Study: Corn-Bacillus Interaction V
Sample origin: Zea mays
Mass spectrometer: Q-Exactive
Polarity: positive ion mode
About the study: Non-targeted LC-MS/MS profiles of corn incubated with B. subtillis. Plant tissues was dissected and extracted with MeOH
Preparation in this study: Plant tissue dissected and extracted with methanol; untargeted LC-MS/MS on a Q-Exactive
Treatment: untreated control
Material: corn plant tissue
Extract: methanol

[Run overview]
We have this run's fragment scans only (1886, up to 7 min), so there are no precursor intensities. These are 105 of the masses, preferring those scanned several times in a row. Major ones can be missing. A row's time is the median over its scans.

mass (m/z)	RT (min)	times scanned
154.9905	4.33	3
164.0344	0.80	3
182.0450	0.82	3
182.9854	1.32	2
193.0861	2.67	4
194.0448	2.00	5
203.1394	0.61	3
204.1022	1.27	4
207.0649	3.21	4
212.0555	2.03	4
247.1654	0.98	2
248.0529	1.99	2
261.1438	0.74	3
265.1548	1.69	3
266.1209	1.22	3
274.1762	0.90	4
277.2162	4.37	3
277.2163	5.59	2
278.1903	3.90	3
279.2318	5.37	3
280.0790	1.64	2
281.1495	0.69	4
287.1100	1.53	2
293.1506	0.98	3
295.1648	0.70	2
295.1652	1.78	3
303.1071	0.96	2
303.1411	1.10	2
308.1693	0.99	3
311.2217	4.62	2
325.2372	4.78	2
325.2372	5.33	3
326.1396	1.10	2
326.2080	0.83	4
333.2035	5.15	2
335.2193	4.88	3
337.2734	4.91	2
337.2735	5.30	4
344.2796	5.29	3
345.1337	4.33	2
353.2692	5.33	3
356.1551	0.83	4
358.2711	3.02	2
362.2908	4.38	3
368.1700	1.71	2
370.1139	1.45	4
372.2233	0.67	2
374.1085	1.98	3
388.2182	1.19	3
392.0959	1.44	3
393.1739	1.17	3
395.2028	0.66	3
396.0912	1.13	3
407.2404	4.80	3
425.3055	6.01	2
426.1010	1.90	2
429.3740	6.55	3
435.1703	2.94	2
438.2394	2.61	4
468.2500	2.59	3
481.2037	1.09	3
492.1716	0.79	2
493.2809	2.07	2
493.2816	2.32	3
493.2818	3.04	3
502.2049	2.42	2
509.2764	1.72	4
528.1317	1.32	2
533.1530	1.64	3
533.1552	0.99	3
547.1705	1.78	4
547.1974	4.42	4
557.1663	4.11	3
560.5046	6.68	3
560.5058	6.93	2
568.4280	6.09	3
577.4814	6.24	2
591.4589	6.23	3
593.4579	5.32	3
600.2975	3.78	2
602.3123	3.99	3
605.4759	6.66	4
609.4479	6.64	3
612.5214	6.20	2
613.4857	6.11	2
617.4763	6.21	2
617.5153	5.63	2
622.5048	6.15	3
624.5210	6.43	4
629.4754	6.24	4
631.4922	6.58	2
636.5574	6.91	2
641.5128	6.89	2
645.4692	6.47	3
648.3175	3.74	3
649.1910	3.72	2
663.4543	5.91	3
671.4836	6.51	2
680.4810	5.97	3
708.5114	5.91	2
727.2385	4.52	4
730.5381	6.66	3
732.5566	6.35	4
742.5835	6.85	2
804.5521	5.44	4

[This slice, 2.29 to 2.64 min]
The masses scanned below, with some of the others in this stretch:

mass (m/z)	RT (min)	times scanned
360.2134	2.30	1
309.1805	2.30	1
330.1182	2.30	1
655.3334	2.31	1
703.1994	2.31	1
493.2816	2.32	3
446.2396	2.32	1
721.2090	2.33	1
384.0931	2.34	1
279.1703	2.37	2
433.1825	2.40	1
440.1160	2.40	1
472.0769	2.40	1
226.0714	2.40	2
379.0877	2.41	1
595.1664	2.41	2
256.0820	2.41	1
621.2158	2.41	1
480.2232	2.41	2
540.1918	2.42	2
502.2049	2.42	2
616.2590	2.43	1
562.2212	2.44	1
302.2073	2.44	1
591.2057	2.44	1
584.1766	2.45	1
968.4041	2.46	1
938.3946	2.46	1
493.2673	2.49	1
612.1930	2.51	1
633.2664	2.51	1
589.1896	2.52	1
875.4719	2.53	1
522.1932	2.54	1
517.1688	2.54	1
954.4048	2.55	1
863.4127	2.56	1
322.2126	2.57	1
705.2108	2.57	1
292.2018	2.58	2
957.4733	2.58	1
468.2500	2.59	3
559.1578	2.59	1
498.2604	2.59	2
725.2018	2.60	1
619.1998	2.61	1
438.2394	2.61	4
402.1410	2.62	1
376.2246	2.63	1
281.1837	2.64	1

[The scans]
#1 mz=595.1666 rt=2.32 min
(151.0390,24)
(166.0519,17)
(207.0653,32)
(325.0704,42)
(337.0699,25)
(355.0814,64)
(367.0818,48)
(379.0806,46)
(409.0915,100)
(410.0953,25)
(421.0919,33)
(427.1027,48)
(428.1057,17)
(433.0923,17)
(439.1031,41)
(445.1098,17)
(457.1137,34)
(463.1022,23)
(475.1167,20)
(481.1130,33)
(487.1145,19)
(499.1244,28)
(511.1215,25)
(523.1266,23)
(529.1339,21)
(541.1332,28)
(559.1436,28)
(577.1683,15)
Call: The ion is C27H31O15+. Confidence 1.00.
Peaks: 151.0390: C8H7O3+; 207.0653: C11H11O4+; 325.0704: C18H13O6+; 337.0699: C19H13O6+; 355.0814: C19H15O7+; 367.0818: C20H15O7+; 427.1027: C22H19O9+; 433.0923: C24H17O8+; 457.1137: C23H21O10+; 463.1022: C25H19O9+; 481.1130: C25H21O10+; 499.1244: C25H23O11+; 511.1215: C26H23O11+; 523.1266: C27H23O11+; 529.1339: C26H25O12+; 541.1332: C27H25O12+; 559.1436: C27H27O13+

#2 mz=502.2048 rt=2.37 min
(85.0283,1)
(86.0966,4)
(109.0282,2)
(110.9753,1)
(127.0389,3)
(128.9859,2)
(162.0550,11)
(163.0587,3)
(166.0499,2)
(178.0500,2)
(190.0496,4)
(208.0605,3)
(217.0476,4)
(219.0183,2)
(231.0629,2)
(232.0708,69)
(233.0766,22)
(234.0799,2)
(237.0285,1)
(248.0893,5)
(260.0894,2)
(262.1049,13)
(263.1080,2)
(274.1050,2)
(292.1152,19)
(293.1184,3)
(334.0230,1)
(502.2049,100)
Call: C24H33NNaO9+; most likely C24H33NO9 as [M+Na]+. No structure assigned. Confidence 0.76.
Peaks: 86.0966: C5H12N+; 162.0550: C9H8NO2+; 190.0496: C10H8NO3+; 208.0605: C10H10NO4+; 217.0476: C10H10NaO4+; 232.0708: C11H13NaO4+•; 248.0893: C11H15NNaO4+; 262.1049: C12H17NNaO4+; 292.1152: C13H19NNaO5+; 502.2049: C24H33NNaO9+ precursor
Structure candidates for C24H33NO9 [M+Na]+, most likely first: COc1cc(C(NCCO)C(CO)Oc2c(OC)cc(C=CCO)cc2OC)cc(OC)c1O (in silico): 0.20; not listed: 0.80

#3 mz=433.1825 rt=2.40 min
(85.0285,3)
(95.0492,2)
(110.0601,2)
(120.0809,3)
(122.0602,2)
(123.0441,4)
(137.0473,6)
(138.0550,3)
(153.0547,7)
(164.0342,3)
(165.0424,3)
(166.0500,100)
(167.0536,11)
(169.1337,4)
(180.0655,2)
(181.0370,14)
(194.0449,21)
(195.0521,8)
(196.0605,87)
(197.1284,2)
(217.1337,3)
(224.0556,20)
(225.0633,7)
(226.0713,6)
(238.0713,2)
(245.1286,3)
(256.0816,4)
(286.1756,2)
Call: C18H29N2O10+; most likely C18H25NO10 as [M+NH4]+. No structure assigned. Confidence 0.81.
Peaks: 123.0441: C7H7O2+; 153.0547: C8H9O3+; 166.0500: C8H8NO3+; 181.0370: C8H7NO4+•; 194.0449: C9H8NO4+; 196.0605: C9H10NO4+; 224.0556: C10H10NO5+; 226.0713: C10H12NO5+

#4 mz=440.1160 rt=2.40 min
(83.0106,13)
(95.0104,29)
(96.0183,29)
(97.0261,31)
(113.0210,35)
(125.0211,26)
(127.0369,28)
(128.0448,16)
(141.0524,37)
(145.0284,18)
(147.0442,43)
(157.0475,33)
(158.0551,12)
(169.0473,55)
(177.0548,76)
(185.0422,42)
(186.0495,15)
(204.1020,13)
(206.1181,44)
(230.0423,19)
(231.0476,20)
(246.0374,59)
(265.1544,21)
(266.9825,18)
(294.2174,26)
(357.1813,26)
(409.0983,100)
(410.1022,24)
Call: C17H23NNaO11+; most likely C17H23NO11 as [M+Na]+. No structure assigned. Confidence 0.80.
Peaks: 83.0106: C2H4NaO2+; 95.0104: C3H4NaO2+; 97.0261: C3H6NaO2+; 113.0210: C3H6NaO3+; 125.0211: C4H6NaO3+; 127.0369: C4H8NaO3+; 141.0524: C5H10NaO3+; 145.0284: C9H5O2+; 147.0442: C9H7O2+; 157.0475: C5H10NaO4+; 169.0473: C6H10NaO4+; 177.0548: C10H9O3+; 185.0422: C6H10NaO5+; 204.1020: C12H14NO2+; 206.1181: C12H16NO2+; 230.0423: C10H9NNaO4+; 231.0476: C7H12NaO7+; 246.0374: C10H9NNaO5+; 409.0983: C16H20NNaO10+•

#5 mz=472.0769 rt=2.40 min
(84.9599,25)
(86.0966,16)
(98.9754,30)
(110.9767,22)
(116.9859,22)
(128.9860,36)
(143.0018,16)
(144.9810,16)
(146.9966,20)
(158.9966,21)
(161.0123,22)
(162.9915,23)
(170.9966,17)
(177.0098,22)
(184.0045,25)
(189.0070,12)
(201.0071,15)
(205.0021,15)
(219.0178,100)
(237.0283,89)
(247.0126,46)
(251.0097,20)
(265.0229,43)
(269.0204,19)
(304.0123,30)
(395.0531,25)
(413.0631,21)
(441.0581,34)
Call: Likely metal adduct ion. Confidence 0.78.

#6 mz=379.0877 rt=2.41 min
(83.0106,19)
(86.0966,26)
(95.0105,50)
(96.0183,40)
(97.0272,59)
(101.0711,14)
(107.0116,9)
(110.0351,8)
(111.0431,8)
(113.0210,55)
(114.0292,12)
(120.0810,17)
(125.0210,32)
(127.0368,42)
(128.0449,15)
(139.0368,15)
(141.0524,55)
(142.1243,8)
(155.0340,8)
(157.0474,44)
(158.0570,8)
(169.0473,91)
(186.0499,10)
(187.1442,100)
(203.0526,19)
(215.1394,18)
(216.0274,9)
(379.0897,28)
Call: By mass alone: 120.0810 C8H10N+, 101.0711 C4H9N2O+, 86.0966 C5H12N+. Possible markers: 120.0810 (phenylalanine immonium), 86.0966 (leucine or isoleucine immonium). Formula: undetermined. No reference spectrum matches.

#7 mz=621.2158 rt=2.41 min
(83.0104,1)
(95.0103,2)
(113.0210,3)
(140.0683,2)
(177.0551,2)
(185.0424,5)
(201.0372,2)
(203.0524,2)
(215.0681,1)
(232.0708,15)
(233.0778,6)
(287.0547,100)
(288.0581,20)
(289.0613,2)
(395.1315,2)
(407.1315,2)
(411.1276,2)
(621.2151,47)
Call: C28H38NaO14+; most likely C28H38O14 as [M+Na]+. No structure assigned. Confidence 1.00.
Peaks: 185.0424: C6H10NaO5+; 232.0708: C11H13NaO4+•; 233.0778: C11H14NaO4+; 287.0547: C15H11O6+; 621.2151: C28H38NaO14+ precursor
Structure candidates for C28H38O14 [M+Na]+, most likely first: COc1cc(C(O)C(COC2OC(CO)C(O)C(O)C2O)Oc2c(OC)cc(CC=CO)cc2OC)cc(OC)c1O: 0.10; COc1cc(C(OC2OC(CO)C(O)C(O)C2O)C(CO)Oc2c(OC)cc(C=CCO)cc2OC)cc(OC)c1O: 0.09; COc1cc(C=CCO)cc(OC)c1OC(CO)C(O)c1cc(OC)c(OC2OC(CO)C(O)C(O)C2O)c(OC)c1: 0.04; not listed: 0.77

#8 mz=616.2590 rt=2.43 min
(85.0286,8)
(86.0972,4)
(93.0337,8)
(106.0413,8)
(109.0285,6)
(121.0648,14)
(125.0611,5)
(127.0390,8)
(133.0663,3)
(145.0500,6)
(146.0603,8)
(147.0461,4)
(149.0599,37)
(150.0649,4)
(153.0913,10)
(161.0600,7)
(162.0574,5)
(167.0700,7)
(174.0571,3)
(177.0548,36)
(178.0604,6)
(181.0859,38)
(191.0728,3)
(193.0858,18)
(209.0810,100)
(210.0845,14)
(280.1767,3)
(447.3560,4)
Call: Elutes with scan 7, and together they fit one molecule, C28H38O14, as [M+Na]+ there and [M+NH4]+ here. [M+NH4]+ of C28H38O14; a weak lead is COc1cc(C(O)C(COC2OC(CO)C(O)C(O)C2O)Oc2c(OC)cc(C=CCO)cc2OC)cc(OC)c1O or something close to it. Confidence 0.52.
Peaks: 85.0286: C4H5O2+; 93.0337: C6H5O+; 109.0285: C6H5O2+; 121.0648: C8H9O+; 127.0390: C6H7O3+; 145.0500: C6H9O4+; 149.0599: C9H9O2+; 153.0913: C9H13O2+; 161.0600: C10H9O2+; 167.0700: C9H11O3+; 177.0548: C10H9O3+; 181.0859: C10H13O3+; 193.0858: C11H13O3+; 209.0810: C11H13O4+
Structure candidates for C28H38O14 [M+NH4]+, most likely first: COc1cc(C(O)C(COC2OC(CO)C(O)C(O)C2O)Oc2c(OC)cc(C=CCO)cc2OC)cc(OC)c1O: 0.07; COc1cc(C=CCO)cc(OC)c1OC(CO)C(O)c1cc(OC)c(OC2OC(CO)C(O)C(O)C2O)c(OC)c1: 0.04; COc1cc(C(O)C(COC2C(O)OC(CO)C(O)C2O)Oc2c(OC)cc(C=CCO)cc2OC)cc(OC)c1O: 0.03; not listed: 0.86

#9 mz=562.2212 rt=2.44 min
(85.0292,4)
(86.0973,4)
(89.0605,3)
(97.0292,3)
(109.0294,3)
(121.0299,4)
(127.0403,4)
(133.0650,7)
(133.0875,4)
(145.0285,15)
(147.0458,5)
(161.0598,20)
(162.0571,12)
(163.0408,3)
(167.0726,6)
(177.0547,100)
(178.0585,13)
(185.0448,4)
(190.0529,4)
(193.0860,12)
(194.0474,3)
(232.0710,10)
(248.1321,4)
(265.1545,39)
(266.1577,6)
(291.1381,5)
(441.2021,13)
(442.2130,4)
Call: C27H36N3O8S+; most likely C27H35N3O8S as [M+H]+. No structure assigned. Confidence 0.82. Likely class: Cinnamic acids and derivatives.
Peaks: 86.0973: C5H12N+; 133.0650: C9H9O+; 145.0285: C9H5O2+; 161.0598: C10H9O2+; 177.0547: C10H9O3+; 190.0529: C7H12NO3S+; 193.0860: C11H13O3+; 232.0710: C11H10N3O3+; 248.1321: C11H22NO3S+; 265.1545: C14H21N2O3+; 441.2021: C24H29N2O6+
Structure candidates for C27H35N3O8S [M+H]+, most likely first: COc1cc(C=CC(=O)NCCCCNC(=O)CC(SCC(N)C(=O)O)c2ccc(O)c(OC)c2)ccc1O (in silico): 0.15; not listed: 0.85

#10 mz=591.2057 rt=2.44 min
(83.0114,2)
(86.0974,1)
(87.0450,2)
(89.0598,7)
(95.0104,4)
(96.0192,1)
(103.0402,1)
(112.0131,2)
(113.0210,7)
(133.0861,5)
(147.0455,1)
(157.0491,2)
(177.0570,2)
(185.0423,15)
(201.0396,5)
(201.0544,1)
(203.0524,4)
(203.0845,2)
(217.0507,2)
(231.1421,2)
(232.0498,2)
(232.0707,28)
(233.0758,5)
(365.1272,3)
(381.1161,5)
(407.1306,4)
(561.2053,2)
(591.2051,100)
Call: C27H36NaO13+; most likely C27H36O13 as [M+Na]+. No structure assigned. Confidence 0.98.
Peaks: 83.0114: C2H4NaO2+; 87.0450: C4H7O2+; 89.0598: C4H9O2+; 95.0104: C3H4NaO2+; 113.0210: C3H6NaO3+; 133.0861: C6H13O3+; 157.0491: C7H9O4+; 185.0423: C6H10NaO5+; 201.0396: C8H9O6+; 201.0544: C12H9O3+; 203.0524: C6H12NaO6+; 217.0507: C12H9O4+; 232.0707: C11H13NaO4+•; 365.1272: C11H25O13+; 407.1306: C18H24NaO9+; 591.2051: C27H36NaO13+ precursor
Structure candidates for C27H36O13 [M+Na]+, most likely first: Citrusin B, COc1cc(C(O)C(CO)Oc2c(OC)cc(C=CCO)cc2OC)ccc1OC1OC(CO)C(O)C(O)C1O: 0.06; COc1cc(C(O)C(COC2OC(CO)C(O)C(O)C2O)Oc2c(OC)cc(C=CCO)cc2OC)ccc1O: 0.05; Guaiacylglycerol beta-sinapyl ether 7-O-glucoside, COc1cc(C(OC2OC(CO)C(O)C(O)C2O)C(CO)Oc2c(OC)cc(C=CCO)cc2OC)ccc1O: 0.05; not listed: 0.84

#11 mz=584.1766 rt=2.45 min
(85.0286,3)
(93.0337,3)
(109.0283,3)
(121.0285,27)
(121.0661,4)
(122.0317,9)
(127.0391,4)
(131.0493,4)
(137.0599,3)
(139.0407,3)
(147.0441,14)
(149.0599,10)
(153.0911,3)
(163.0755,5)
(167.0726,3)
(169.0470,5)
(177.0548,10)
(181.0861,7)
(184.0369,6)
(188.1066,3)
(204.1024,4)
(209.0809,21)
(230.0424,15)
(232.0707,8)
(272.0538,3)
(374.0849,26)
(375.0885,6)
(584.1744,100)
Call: By mass alone: 85.0286 C4H5O2+. Formula: undetermined. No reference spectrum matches.

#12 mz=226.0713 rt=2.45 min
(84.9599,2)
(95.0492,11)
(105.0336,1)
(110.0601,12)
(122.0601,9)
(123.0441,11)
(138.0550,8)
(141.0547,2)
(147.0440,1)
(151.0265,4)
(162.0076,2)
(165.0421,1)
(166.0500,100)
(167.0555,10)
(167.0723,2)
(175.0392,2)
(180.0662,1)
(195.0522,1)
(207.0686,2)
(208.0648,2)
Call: Tentatively HDMBOA, COc1ccc2c(c1)OC(O)C(=O)N2OC (C10H11NO5, [M+H]+). Confidence 0.66.
Peaks: 95.0492: C6H7O+; 110.0601: C6H8NO+; 122.0601: C7H8NO+; 123.0441: C7H7O2+; 138.0550: C7H8NO2+; 166.0500: C8H8NO3+
Structure candidates for C10H11NO5 [M+H]+, most likely first: HDMBOA, COc1ccc2c(c1)OC(O)C(=O)N2OC: 0.66; 4-hydroxy-2,7-dimethoxy-1,4-benzoxazin-3-one, COc1ccc2c(c1)OC(OC)C(=O)N2O: 0.04; COC(=O)C(=O)Nc1cc(OC)ccc1O (in silico): 0.03; not listed: 0.27

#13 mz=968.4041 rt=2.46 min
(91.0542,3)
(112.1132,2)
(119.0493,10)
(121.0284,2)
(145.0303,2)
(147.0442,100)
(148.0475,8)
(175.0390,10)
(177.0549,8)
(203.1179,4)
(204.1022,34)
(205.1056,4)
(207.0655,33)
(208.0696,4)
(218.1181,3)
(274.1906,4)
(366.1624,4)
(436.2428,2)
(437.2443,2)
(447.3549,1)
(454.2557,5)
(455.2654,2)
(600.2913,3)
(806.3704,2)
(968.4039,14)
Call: Best ion formula, uncertain: C48H62N3O18+. Confidence 0.56.
Peaks: 119.0493: C8H7O+; 147.0442: C9H7O2+; 175.0390: C10H7O3+; 177.0549: C10H9O3+; 203.1179: C12H15N2O+; 204.1022: C12H14NO2+; 207.0655: C11H11O4+; 274.1906: C16H24N3O+; 968.4039: C48H62N3O18+ precursor

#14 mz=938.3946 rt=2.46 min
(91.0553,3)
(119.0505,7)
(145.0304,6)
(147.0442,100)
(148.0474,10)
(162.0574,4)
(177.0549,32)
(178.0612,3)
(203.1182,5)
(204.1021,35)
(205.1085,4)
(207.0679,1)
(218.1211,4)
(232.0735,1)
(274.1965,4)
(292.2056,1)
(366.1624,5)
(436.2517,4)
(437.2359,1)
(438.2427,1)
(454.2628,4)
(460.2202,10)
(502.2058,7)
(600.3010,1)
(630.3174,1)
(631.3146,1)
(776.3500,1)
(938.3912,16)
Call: Best ion formula, uncertain: C47H60N3O17+. Confidence 0.50.
Peaks: 147.0442: C9H7O2+; 177.0549: C10H9O3+; 203.1182: C12H15N2O+; 204.1021: C12H14NO2+; 460.2202: C21H34NO10+; 938.3912: C47H60N3O17+ precursor

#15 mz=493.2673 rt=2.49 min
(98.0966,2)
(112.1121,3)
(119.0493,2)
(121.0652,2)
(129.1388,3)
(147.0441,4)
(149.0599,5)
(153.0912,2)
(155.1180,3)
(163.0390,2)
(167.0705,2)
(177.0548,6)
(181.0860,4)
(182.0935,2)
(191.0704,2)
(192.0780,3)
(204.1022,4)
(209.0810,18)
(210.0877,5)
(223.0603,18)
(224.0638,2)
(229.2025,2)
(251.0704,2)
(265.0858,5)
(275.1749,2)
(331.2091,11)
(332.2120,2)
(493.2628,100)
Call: By mass alone: 129.1388 C7H17N2+, 121.0652 C8H9O+, 112.1121 C7H14N+, 98.0966 C6H12N+. Formula: undetermined. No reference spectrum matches.

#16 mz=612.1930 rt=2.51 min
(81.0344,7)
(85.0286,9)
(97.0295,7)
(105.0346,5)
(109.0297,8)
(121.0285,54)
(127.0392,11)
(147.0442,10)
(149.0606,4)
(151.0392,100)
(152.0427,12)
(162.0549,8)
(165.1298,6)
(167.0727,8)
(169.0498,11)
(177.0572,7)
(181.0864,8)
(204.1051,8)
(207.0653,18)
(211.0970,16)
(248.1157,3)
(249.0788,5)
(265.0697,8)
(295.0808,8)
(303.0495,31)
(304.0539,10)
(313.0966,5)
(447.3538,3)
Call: [M+NH4]+ of C27H30O15; a weak lead is COc1cc2ccc1OC1OC(COC(=O)c3ccc(cc3)OC3OC(COC2=O)C(O)C(O)C3O)C(O)C(O)C1O or something close to it. Confidence 0.69.
Peaks: 81.0344: C5H5O+; 85.0286: C4H5O2+; 97.0295: C5H5O2+; 105.0346: C7H5O+; 121.0285: C7H5O2+; 127.0392: C6H7O3+; 147.0442: C9H7O2+; 151.0392: C8H7O3+; 162.0549: C9H8NO2+; 169.0498: C8H9O4+; 181.0864: C10H13O3+; 207.0653: C11H11O4+; 211.0970: C11H15O4+; 265.0697: C13H13O6+; 295.0808: C14H15O7+; 303.0495: C15H11O7+

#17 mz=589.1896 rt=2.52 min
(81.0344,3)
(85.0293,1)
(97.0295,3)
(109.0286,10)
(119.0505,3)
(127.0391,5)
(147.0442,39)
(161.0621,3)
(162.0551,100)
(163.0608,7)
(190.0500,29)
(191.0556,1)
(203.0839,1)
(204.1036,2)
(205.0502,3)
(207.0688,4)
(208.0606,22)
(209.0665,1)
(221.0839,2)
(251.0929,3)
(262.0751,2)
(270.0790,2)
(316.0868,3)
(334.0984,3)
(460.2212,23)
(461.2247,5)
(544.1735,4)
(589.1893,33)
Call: Best ion formula, uncertain: C27H34NaO13+. This scan alone may not settle the call. Much of the strong signal is not assigned to this ion.

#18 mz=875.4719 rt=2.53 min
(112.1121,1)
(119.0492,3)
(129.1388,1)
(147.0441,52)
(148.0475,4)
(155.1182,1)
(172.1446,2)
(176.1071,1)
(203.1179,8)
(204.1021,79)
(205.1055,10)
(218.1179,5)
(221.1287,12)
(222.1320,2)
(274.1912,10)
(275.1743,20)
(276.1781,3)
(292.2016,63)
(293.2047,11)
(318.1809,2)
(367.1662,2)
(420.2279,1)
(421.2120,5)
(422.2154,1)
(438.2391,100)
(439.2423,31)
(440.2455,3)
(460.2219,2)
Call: Best ion formula, uncertain: C50H63N6O8+. Confidence 0.67.
Peaks: 147.0441: C9H7O2+; 203.1179: C12H15N2O+; 204.1021: C12H14NO2+; 218.1179: C13H16NO2+; 221.1287: C12H17N2O2+; 274.1912: C16H24N3O+; 292.2016: C16H26N3O2+; 438.2391: C25H32N3O4+

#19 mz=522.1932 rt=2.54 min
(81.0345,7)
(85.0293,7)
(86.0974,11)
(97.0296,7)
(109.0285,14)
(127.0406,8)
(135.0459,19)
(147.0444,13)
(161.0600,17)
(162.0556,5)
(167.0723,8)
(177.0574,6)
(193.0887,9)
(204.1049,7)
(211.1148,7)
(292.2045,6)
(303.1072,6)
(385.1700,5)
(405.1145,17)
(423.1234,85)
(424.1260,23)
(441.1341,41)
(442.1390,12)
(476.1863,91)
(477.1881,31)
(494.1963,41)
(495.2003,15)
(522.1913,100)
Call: Neutral losses: CH2O2 to 476.1863. By mass alone: 86.0974 C5H12N+, 85.0293 C4H5O2+, 81.0345 C5H5O+. Formula: undetermined. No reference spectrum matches.

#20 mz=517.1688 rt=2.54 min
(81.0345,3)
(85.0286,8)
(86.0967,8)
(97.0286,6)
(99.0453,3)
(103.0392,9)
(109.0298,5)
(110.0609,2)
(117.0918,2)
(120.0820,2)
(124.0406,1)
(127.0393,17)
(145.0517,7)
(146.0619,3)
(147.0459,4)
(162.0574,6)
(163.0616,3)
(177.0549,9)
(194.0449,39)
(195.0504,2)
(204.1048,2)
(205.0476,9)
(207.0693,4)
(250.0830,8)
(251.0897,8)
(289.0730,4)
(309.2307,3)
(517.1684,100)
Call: By mass alone: 127.0393 C6H7O3+, 103.0392 C4H7O3+, 86.0967 C5H12N+, 85.0286 C4H5O2+, 81.0345 C5H5O+. Possible markers: 86.0967 (leucine or isoleucine immonium). Formula: undetermined. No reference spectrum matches.

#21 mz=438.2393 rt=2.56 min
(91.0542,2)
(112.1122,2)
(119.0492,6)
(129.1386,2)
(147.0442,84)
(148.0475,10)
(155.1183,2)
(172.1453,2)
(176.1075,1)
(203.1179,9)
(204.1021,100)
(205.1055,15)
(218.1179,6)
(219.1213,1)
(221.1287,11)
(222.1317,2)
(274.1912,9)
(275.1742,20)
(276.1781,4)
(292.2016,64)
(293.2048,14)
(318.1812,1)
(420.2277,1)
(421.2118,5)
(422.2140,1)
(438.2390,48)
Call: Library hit: Dicoumaroyl Spermidine; C25H31N3O4; [M+H]+; O=C(C=Cc1ccc(O)cc1)NCCCCNCCCNC(=O)C=Cc1ccc(O)cc1. Belongs to Benzenoids / Benzene and substituted derivatives.
Peaks: 119.0492: C8H7O+ from *C=Cc1ccc(O)cc1; 129.1386: C7H17N2+; 147.0442: C9H7O2+ coumaroyl acylium; 172.1453: C8H18N3O+; 203.1179: C12H15N2O+; 204.1021: C12H14NO2+ from *CCCNC(=O)C=Cc1ccc(O)cc1; 221.1287: C12H17N2O2+ from *NCCCNC(=O)C=Cc1ccc(O)cc1; 274.1912: C16H24N3O+; 275.1742: C16H23N2O2+; 292.2016: C16H26N3O2+; 420.2277: C25H30N3O3+; 421.2118: C25H29N2O4+; 438.2390: C25H32N3O4+ precursor

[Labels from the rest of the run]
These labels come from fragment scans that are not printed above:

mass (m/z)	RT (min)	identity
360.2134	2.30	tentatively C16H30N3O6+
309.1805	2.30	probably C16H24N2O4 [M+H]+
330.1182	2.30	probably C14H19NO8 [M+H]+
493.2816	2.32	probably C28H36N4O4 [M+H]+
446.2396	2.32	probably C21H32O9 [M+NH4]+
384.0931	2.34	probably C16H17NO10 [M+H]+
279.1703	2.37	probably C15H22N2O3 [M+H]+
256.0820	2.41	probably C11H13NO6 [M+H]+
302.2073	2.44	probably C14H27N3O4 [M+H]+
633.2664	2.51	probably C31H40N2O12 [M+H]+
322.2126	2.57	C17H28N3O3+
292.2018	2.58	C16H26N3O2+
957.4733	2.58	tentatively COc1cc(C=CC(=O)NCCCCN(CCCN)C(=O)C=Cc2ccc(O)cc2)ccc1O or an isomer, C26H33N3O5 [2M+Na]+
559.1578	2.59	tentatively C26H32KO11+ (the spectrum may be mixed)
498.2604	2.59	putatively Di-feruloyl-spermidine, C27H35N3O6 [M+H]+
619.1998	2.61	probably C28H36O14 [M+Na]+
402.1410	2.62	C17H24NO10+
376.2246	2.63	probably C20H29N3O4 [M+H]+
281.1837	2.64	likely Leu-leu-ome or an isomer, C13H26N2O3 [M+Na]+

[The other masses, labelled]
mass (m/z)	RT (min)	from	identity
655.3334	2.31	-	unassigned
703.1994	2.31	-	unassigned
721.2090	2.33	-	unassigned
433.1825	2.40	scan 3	probably C18H25NO10 [M+NH4]+
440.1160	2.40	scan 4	probably C17H23NO11 [M+Na]+
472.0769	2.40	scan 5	probably a metal adduct ion
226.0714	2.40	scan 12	tentatively HDMBOA, C10H11NO5 [M+H]+
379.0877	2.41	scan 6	unassigned
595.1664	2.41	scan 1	C27H31O15+
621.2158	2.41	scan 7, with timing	probably [M+Na]+ of the molecule that gives 616.2590 (C28H38O14)
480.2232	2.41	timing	probably [M+H]+ of the molecule that gives 502.2049 (C24H33NO9)
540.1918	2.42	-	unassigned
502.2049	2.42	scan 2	probably C24H33NO9 [M+Na]+
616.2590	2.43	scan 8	tentatively COc1cc(C(O)C(COC2OC(CO)C(O)C(O)C2O)Oc2c(OC)cc(C=CCO)cc2OC)cc(OC)c1O or an isomer, C28H38O14 [M+NH4]+
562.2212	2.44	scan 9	probably C27H35N3O8S [M+H]+
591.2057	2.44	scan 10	probably C27H36O13 [M+Na]+
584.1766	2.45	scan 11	unassigned
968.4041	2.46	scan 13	tentatively C48H62N3O18+
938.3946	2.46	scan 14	tentatively C47H60N3O17+
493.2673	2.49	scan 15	unassigned
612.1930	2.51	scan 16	tentatively COc1cc2ccc1OC1OC(COC(=O)c3ccc(cc3)OC3OC(COC2=O)C(O)C(O)C3O)C(O)C(O)C1O or an isomer, C27H30O15 [M+NH4]+
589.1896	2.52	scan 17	tentatively C27H34NaO13+ (the spectrum may be mixed)
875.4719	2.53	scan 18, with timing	probably [2M+H]+ of the molecule that gives 438.2394 (putatively Dicoumaroyl Spermidine)
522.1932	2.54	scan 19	unassigned
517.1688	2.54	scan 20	unassigned
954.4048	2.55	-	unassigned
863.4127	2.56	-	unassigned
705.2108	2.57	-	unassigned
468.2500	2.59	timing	probably [M+H]+ of the molecule that gives 957.4733 (C26H33N3O5)
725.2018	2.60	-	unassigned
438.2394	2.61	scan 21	putatively Dicoumaroyl Spermidine, C25H31N3O4 [M+H]+

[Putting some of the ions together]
- At 2.42 min, 2 masses probably come from one molecule, C24H33NO9: 502.2049 [M+Na]+ and 480.2232 [M+H]+.
- At 2.43 min, 2 masses probably come from one molecule, tentatively COc1cc(C(O)C(COC2OC(CO)C(O)C(O)C2O)Oc2c(OC)cc(C=CCO)cc2OC)cc(OC)c1O or an isomer (C28H38O14): 616.2590 [M+NH4]+ and 621.2158 [M+Na]+.
- At 2.58 min, 2 masses probably come from one molecule, tentatively COc1cc(C=CC(=O)NCCCCN(CCCN)C(=O)C=Cc2ccc(O)cc2)ccc1O or an isomer (C26H33N3O5): 957.4733 [2M+Na]+ and 468.2500 [M+H]+.
- At 2.61 min, 2 masses probably come from one molecule, putatively Dicoumaroyl Spermidine (C25H31N3O4): 438.2394 [M+H]+ and 875.4719 [2M+H]+.